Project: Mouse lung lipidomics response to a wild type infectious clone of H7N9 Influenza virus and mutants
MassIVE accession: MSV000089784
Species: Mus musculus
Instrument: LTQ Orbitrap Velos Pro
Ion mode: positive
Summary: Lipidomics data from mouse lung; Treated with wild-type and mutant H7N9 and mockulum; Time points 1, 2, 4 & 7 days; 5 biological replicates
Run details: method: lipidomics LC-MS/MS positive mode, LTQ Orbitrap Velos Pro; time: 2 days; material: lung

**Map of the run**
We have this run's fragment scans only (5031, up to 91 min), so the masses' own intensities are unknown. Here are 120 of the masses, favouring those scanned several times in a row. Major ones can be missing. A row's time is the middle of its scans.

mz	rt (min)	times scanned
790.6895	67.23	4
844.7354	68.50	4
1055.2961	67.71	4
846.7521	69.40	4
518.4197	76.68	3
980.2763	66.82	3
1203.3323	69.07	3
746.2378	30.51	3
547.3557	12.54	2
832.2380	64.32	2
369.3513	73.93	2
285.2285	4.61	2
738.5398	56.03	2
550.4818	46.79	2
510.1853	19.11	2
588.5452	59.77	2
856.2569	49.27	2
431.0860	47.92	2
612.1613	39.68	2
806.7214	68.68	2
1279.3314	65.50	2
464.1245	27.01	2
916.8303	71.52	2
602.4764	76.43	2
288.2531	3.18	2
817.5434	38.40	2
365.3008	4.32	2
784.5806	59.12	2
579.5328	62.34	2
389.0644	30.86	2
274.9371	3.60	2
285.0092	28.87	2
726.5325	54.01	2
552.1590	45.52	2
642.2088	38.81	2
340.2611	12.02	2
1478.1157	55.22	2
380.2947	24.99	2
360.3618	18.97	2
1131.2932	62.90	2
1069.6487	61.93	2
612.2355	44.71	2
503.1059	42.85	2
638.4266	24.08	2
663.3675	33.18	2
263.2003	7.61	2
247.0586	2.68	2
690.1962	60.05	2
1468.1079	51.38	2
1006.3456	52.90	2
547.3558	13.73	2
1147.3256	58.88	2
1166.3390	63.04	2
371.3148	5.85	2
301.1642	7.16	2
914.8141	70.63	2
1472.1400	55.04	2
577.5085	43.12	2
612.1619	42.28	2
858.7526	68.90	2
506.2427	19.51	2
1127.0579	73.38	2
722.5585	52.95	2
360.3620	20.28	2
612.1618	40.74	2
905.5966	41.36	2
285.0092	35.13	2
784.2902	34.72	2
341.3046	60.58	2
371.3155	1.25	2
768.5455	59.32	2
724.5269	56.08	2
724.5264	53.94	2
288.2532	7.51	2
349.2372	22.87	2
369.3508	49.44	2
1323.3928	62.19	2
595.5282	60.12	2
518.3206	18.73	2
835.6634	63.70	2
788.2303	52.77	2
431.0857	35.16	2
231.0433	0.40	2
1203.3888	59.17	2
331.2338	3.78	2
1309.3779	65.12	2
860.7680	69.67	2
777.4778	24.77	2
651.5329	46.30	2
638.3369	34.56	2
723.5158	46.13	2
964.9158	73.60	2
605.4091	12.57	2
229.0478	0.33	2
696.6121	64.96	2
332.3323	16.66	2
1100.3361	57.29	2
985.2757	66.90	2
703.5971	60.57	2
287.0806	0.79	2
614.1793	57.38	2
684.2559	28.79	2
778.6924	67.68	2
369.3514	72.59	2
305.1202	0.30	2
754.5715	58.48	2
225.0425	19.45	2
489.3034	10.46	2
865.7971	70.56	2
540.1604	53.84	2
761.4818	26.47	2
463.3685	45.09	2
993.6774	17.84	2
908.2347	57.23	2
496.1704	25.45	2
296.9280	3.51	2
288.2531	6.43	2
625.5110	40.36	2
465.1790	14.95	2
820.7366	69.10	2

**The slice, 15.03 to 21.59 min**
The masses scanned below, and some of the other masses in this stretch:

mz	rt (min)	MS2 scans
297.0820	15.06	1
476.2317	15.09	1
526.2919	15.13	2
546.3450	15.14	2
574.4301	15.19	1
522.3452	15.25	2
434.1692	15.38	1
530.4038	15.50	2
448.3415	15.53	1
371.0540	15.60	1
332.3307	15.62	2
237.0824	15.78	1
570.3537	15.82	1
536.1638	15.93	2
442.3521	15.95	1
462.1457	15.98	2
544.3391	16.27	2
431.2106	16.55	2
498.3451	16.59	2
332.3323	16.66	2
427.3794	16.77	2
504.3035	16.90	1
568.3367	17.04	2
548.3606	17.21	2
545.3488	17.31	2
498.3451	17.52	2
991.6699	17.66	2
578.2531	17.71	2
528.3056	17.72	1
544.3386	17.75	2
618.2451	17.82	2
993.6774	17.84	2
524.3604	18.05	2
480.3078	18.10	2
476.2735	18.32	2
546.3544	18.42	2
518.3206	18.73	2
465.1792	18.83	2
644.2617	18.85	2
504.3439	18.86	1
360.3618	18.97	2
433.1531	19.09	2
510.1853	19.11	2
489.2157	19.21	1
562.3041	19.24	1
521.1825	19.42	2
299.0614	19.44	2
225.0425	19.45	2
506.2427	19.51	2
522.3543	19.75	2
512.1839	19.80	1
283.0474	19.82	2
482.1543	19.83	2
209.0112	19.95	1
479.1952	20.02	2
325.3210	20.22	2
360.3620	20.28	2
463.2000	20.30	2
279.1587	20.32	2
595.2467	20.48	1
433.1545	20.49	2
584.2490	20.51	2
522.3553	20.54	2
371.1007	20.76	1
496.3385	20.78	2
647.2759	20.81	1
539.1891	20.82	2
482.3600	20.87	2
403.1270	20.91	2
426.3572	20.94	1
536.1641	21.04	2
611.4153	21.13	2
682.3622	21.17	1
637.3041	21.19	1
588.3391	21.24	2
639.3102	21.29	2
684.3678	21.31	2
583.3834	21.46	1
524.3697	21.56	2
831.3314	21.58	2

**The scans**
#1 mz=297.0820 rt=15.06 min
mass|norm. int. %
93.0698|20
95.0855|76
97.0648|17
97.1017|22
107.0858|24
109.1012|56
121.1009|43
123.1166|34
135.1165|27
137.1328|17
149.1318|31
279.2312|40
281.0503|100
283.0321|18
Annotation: Likely siloxane background ion. (p = 0.95)

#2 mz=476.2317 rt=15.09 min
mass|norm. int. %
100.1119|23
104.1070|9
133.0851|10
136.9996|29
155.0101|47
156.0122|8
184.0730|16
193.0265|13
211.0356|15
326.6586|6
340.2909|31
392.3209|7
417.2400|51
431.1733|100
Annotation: Losses from the precursor: C2H7N to 431.1733. Fragments with one fitting formula: 104.1070 C5H14NO+, 100.1119 C6H14N+. Tentative formulas, best first: C22H40NO6P2+ 0.21.

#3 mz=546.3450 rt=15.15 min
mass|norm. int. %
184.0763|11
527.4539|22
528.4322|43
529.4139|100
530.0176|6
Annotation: Ion formula C28H51NO7P+; adduct and structure open. What was isolated is the M+2 isotope of that ion.

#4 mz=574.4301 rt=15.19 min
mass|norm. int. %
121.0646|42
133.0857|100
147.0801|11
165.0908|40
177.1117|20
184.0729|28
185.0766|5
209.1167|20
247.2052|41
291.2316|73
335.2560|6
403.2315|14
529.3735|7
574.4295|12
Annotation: Ion formula probably C31H60NO8+. (p = 0.56).
Annotated peaks:
574.4295: C31H60NO8+ precursor
529.3735: C29H53O8+ (loss of C2H7N)
403.2315: C20H35O8+
291.2316: C19H31O2+
247.2052: C17H27O+
209.1167: C12H17O3+
165.0908: C10H13O2+
147.0801: C10H11O+
121.0646: C8H9O+

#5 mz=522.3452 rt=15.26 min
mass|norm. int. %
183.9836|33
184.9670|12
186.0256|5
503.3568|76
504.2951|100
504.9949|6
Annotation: Ion formula C26H51NO7P+; adduct and structure open. What was isolated is the M+2 isotope of that ion.

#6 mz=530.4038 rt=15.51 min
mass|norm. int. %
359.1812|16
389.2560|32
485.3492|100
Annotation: Likely formula C29H52O7 ([M+NH4]+, ion C29H56NO7+). A better scan would help confirm this. (p = 0.83).
Annotated peaks:
485.3492: C27H49O7+ (loss of C2H7N)

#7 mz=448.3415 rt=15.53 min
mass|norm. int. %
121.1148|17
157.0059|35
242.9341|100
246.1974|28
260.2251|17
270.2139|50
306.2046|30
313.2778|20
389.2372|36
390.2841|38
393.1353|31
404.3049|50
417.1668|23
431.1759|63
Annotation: Ion formula probably C27H46NO4+. Much of the strong signal is not assigned to this ion.

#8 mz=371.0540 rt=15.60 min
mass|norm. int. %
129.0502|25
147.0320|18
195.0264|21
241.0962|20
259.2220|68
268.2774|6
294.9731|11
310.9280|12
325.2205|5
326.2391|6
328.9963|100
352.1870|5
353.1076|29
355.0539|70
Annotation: Likely metal adduct ion. A better scan would help confirm this. (p = 0.73)

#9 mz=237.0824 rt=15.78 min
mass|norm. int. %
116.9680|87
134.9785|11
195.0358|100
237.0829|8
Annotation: Likely inorganic or metal-containing ion. (p = 0.93)

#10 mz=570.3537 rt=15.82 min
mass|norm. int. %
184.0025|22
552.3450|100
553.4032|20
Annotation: A weak lead: LPC 22:5, C30H52NO7P, [M+H]+. (p = 0.60).
Annotated peaks:
552.3450: C30H51NO6P+ (loss of H2O)

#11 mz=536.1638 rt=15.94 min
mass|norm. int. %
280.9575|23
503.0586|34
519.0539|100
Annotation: Likely siloxane background ion. A better scan would help confirm this. (p = 0.93)

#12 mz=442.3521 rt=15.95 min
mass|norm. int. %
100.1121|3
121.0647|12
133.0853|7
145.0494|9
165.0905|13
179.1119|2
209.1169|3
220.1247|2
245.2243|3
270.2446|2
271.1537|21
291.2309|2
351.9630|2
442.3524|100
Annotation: Likely formula C25H44O5 ([M+NH4]+, ion C25H48NO5+). (p = 0.88).
Annotated peaks:
442.3524: C25H48NO5+ precursor
271.1537: C14H23O5+
209.1169: C12H17O3+
165.0905: C10H13O2+
145.0494: C6H9O4+
121.0647: C8H9O+

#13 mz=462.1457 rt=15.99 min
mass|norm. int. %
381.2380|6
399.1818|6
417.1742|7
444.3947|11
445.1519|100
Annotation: Likely siloxane background ion. A better scan would help confirm this. (p = 0.93)

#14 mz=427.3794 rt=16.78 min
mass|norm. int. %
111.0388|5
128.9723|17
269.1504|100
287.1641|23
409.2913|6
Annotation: Ion formula C26H51O4+; adduct and structure open. A better scan would help confirm this. Much of the strong signal is not assigned to this ion.

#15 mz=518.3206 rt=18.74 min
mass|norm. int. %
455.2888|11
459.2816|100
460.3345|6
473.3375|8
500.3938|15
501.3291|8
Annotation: Ion formula C24H50NNaO7P+; adduct and structure open. A better scan would help confirm this.

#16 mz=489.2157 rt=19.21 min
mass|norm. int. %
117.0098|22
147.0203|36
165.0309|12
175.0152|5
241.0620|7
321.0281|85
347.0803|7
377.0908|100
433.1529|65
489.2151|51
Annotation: Losses from the precursor: C4H8 to 433.1529. Tentative formulas, best first: C28H35NaO4P+ 0.23.

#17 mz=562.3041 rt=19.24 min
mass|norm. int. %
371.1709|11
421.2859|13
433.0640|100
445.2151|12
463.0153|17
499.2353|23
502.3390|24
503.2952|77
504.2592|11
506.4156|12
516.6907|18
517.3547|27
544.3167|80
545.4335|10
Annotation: Losses from the precursor: C2H8NO4P to 421.2859.

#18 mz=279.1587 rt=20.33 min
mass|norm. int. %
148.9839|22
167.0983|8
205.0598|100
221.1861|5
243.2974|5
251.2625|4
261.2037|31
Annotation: Ion formula C16H23O4+; adduct and structure open. A better scan would help confirm this. Much of the strong signal is not assigned to this ion.

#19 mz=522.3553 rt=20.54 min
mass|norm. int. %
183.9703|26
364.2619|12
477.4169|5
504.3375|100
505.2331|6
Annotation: Ion formula C26H53NO7P+; adduct and structure open. A better scan would help confirm this.

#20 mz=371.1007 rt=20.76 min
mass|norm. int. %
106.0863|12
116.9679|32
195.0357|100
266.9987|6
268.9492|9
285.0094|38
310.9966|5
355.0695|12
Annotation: Likely siloxane background ion. A better scan would help confirm this. (p = 0.93)

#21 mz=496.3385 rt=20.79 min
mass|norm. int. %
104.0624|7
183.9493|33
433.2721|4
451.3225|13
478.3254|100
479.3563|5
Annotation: Ion formula C24H51NO7P+; adduct and structure open. A better scan would help confirm this.

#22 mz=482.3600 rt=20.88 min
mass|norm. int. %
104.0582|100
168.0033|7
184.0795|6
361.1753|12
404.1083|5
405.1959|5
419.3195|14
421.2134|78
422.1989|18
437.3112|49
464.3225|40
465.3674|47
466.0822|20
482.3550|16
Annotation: Ion formula C24H53NO6P+; adduct and structure open. A better scan would help confirm this. Much of the strong signal is not assigned to this ion.

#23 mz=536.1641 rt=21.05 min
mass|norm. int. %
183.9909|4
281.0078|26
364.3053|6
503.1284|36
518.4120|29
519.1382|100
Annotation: Likely siloxane background ion. A better scan would help confirm this. (p = 0.93)

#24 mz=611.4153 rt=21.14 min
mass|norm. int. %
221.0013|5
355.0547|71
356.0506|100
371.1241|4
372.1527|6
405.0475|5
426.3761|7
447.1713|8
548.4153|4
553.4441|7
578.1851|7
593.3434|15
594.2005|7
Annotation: Likely siloxane background ion. A better scan would help confirm this. (p = 0.93)

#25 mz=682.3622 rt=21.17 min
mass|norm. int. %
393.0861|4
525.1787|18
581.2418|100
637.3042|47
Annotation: Losses from the precursor: C2H7N to 637.3042. Tentative formulas, best first: C31H56NO15+ 0.60. Under C31H56NO15+: assigned ions: 637.3042 C29H49O15+, 581.2418 C25H41O15+, 525.1787 C21H33O15+, 393.0861 C11H21O15+.

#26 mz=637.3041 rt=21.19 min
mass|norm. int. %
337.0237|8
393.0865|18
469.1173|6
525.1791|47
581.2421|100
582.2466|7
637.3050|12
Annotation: Tentatively CC(C)(C)c1ccc(OP2(=O)OCC3(CO2)COP(=O)(Oc2ccc(C(C)(C)C)cc2C(C)(C)C)OC3)c(C(C)(C)C)c1 (C33H50O8P2, [M+H]+). A better scan would help confirm this. (p = 0.55).
Annotated peaks:
637.3050: C33H51O8P2+ precursor
581.2421: C29H43O8P2+ (loss of C4H8)
525.1791: C25H35O8P2+
469.1173: C21H27O8P2+
393.0865: C15H23O8P2+
337.0237: C11H15O8P2+
Possible structures for C33H50O8P2 [M+H]+ (probability):
CC(C)(C)c1ccc(OP2(=O)OCC3(CO2)COP(=O)(Oc2ccc(C(C)(C)C)cc2C(C)(C)C)OC3)c(C(C)(C)C)c1 (0.55)
none of these (0.45)

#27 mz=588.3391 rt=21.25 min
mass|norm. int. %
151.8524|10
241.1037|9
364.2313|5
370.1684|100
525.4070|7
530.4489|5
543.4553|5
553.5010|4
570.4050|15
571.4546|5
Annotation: Ion formula probably C33H47N3NaO5+. A better scan would help confirm this.

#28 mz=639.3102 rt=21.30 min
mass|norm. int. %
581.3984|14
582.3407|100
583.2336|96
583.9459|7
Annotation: Ion formula probably C33H51O8P2+. What was isolated is the M+2 isotope of that ion.

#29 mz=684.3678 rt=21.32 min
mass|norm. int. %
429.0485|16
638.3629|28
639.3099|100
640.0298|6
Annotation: Likely siloxane background ion. A better scan would help confirm this. (p = 0.93)

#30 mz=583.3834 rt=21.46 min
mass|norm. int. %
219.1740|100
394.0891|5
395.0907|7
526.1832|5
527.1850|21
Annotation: Tentative formulas, best first: C32H55O9+ 0.10.

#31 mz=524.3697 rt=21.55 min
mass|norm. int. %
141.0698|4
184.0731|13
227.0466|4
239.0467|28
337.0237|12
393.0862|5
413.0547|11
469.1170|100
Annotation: Ion formula C26H55NO7P+; adduct and structure open. Much of the strong signal is not assigned to this ion.

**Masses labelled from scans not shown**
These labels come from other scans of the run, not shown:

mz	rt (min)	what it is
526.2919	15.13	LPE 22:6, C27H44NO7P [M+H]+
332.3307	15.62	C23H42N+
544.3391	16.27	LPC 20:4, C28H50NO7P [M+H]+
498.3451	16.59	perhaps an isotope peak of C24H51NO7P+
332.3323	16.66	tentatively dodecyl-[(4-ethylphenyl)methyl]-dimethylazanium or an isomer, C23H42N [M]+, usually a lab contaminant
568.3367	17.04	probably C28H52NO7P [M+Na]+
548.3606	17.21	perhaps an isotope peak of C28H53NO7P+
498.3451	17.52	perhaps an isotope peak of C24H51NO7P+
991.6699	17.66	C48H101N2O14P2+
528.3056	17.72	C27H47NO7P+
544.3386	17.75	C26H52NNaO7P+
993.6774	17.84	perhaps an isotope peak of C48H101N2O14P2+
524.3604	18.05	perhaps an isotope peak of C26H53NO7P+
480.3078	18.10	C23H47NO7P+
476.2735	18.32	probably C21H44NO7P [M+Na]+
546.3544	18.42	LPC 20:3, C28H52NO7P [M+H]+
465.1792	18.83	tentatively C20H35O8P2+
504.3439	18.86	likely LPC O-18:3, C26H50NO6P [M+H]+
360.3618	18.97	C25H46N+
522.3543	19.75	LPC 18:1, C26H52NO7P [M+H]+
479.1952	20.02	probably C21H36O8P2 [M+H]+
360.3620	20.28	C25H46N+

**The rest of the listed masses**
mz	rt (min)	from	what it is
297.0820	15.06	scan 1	probably a siloxane background ion
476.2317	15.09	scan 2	unknown
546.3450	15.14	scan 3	perhaps an isotope peak of C28H51NO7P+
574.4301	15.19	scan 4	tentatively C31H60NO8+
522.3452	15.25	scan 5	perhaps an isotope peak of C26H51NO7P+
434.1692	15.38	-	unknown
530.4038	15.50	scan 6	probably C29H52O7 [M+NH4]+
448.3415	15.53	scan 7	tentatively C27H46NO4+ (the spectrum may be mixed)
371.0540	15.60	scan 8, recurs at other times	probably a metal adduct ion (perhaps background, or a peak's tail)
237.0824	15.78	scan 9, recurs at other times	probably an inorganic or metal-containing ion (perhaps background, or a peak's tail)
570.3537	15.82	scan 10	tentatively LPC 22:5, C30H52NO7P [M+H]+
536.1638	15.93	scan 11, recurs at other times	probably a siloxane background ion (perhaps background, or a peak's tail)
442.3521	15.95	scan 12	probably C25H44O5 [M+NH4]+
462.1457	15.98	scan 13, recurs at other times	probably a siloxane background ion (perhaps background, or a peak's tail)
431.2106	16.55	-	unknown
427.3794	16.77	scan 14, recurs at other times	probably C26H51O4+ (the spectrum may be mixed) (perhaps background, or a peak's tail)
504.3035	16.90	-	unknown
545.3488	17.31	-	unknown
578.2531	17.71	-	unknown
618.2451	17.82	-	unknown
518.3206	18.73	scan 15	probably C24H50NNaO7P+
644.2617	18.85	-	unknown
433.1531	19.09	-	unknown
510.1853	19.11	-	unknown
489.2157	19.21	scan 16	unknown
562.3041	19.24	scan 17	unknown
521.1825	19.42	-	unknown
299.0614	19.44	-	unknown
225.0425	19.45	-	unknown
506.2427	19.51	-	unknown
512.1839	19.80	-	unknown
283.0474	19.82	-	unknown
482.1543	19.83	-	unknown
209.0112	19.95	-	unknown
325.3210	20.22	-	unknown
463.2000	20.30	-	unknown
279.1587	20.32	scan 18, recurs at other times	probably C16H23O4+ (the spectrum may be mixed) (perhaps background, or a peak's tail)
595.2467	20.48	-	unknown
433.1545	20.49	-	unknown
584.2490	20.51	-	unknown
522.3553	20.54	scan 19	probably C26H53NO7P+
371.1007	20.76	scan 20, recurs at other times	probably a siloxane background ion (perhaps background, or a peak's tail)
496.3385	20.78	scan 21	probably C24H51NO7P+
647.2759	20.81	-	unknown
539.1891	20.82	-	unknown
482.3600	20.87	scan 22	probably C24H53NO6P+ (the spectrum may be mixed)
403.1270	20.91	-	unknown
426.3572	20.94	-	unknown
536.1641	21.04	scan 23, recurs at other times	probably a siloxane background ion (perhaps background, or a peak's tail)
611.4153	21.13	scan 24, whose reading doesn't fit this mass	unknown
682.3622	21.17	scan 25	unknown
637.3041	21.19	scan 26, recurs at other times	tentatively CC(C)(C)c1ccc(OP2(=O)OCC3(CO2)COP(=O)(Oc2ccc(C(C)(C)C)cc2C(C)(C)C)OC3)c(C(C)(C)C)c1, C33H50O8P2 [M+H]+, usually a lab contaminant (perhaps background, or a peak's tail)
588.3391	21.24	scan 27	tentatively C33H47N3NaO5+
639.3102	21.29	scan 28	perhaps an isotope peak of C33H51O8P2+
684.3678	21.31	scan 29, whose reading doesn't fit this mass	unknown
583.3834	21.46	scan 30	unknown
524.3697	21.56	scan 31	probably C26H55NO7P+ (the spectrum may be mixed)
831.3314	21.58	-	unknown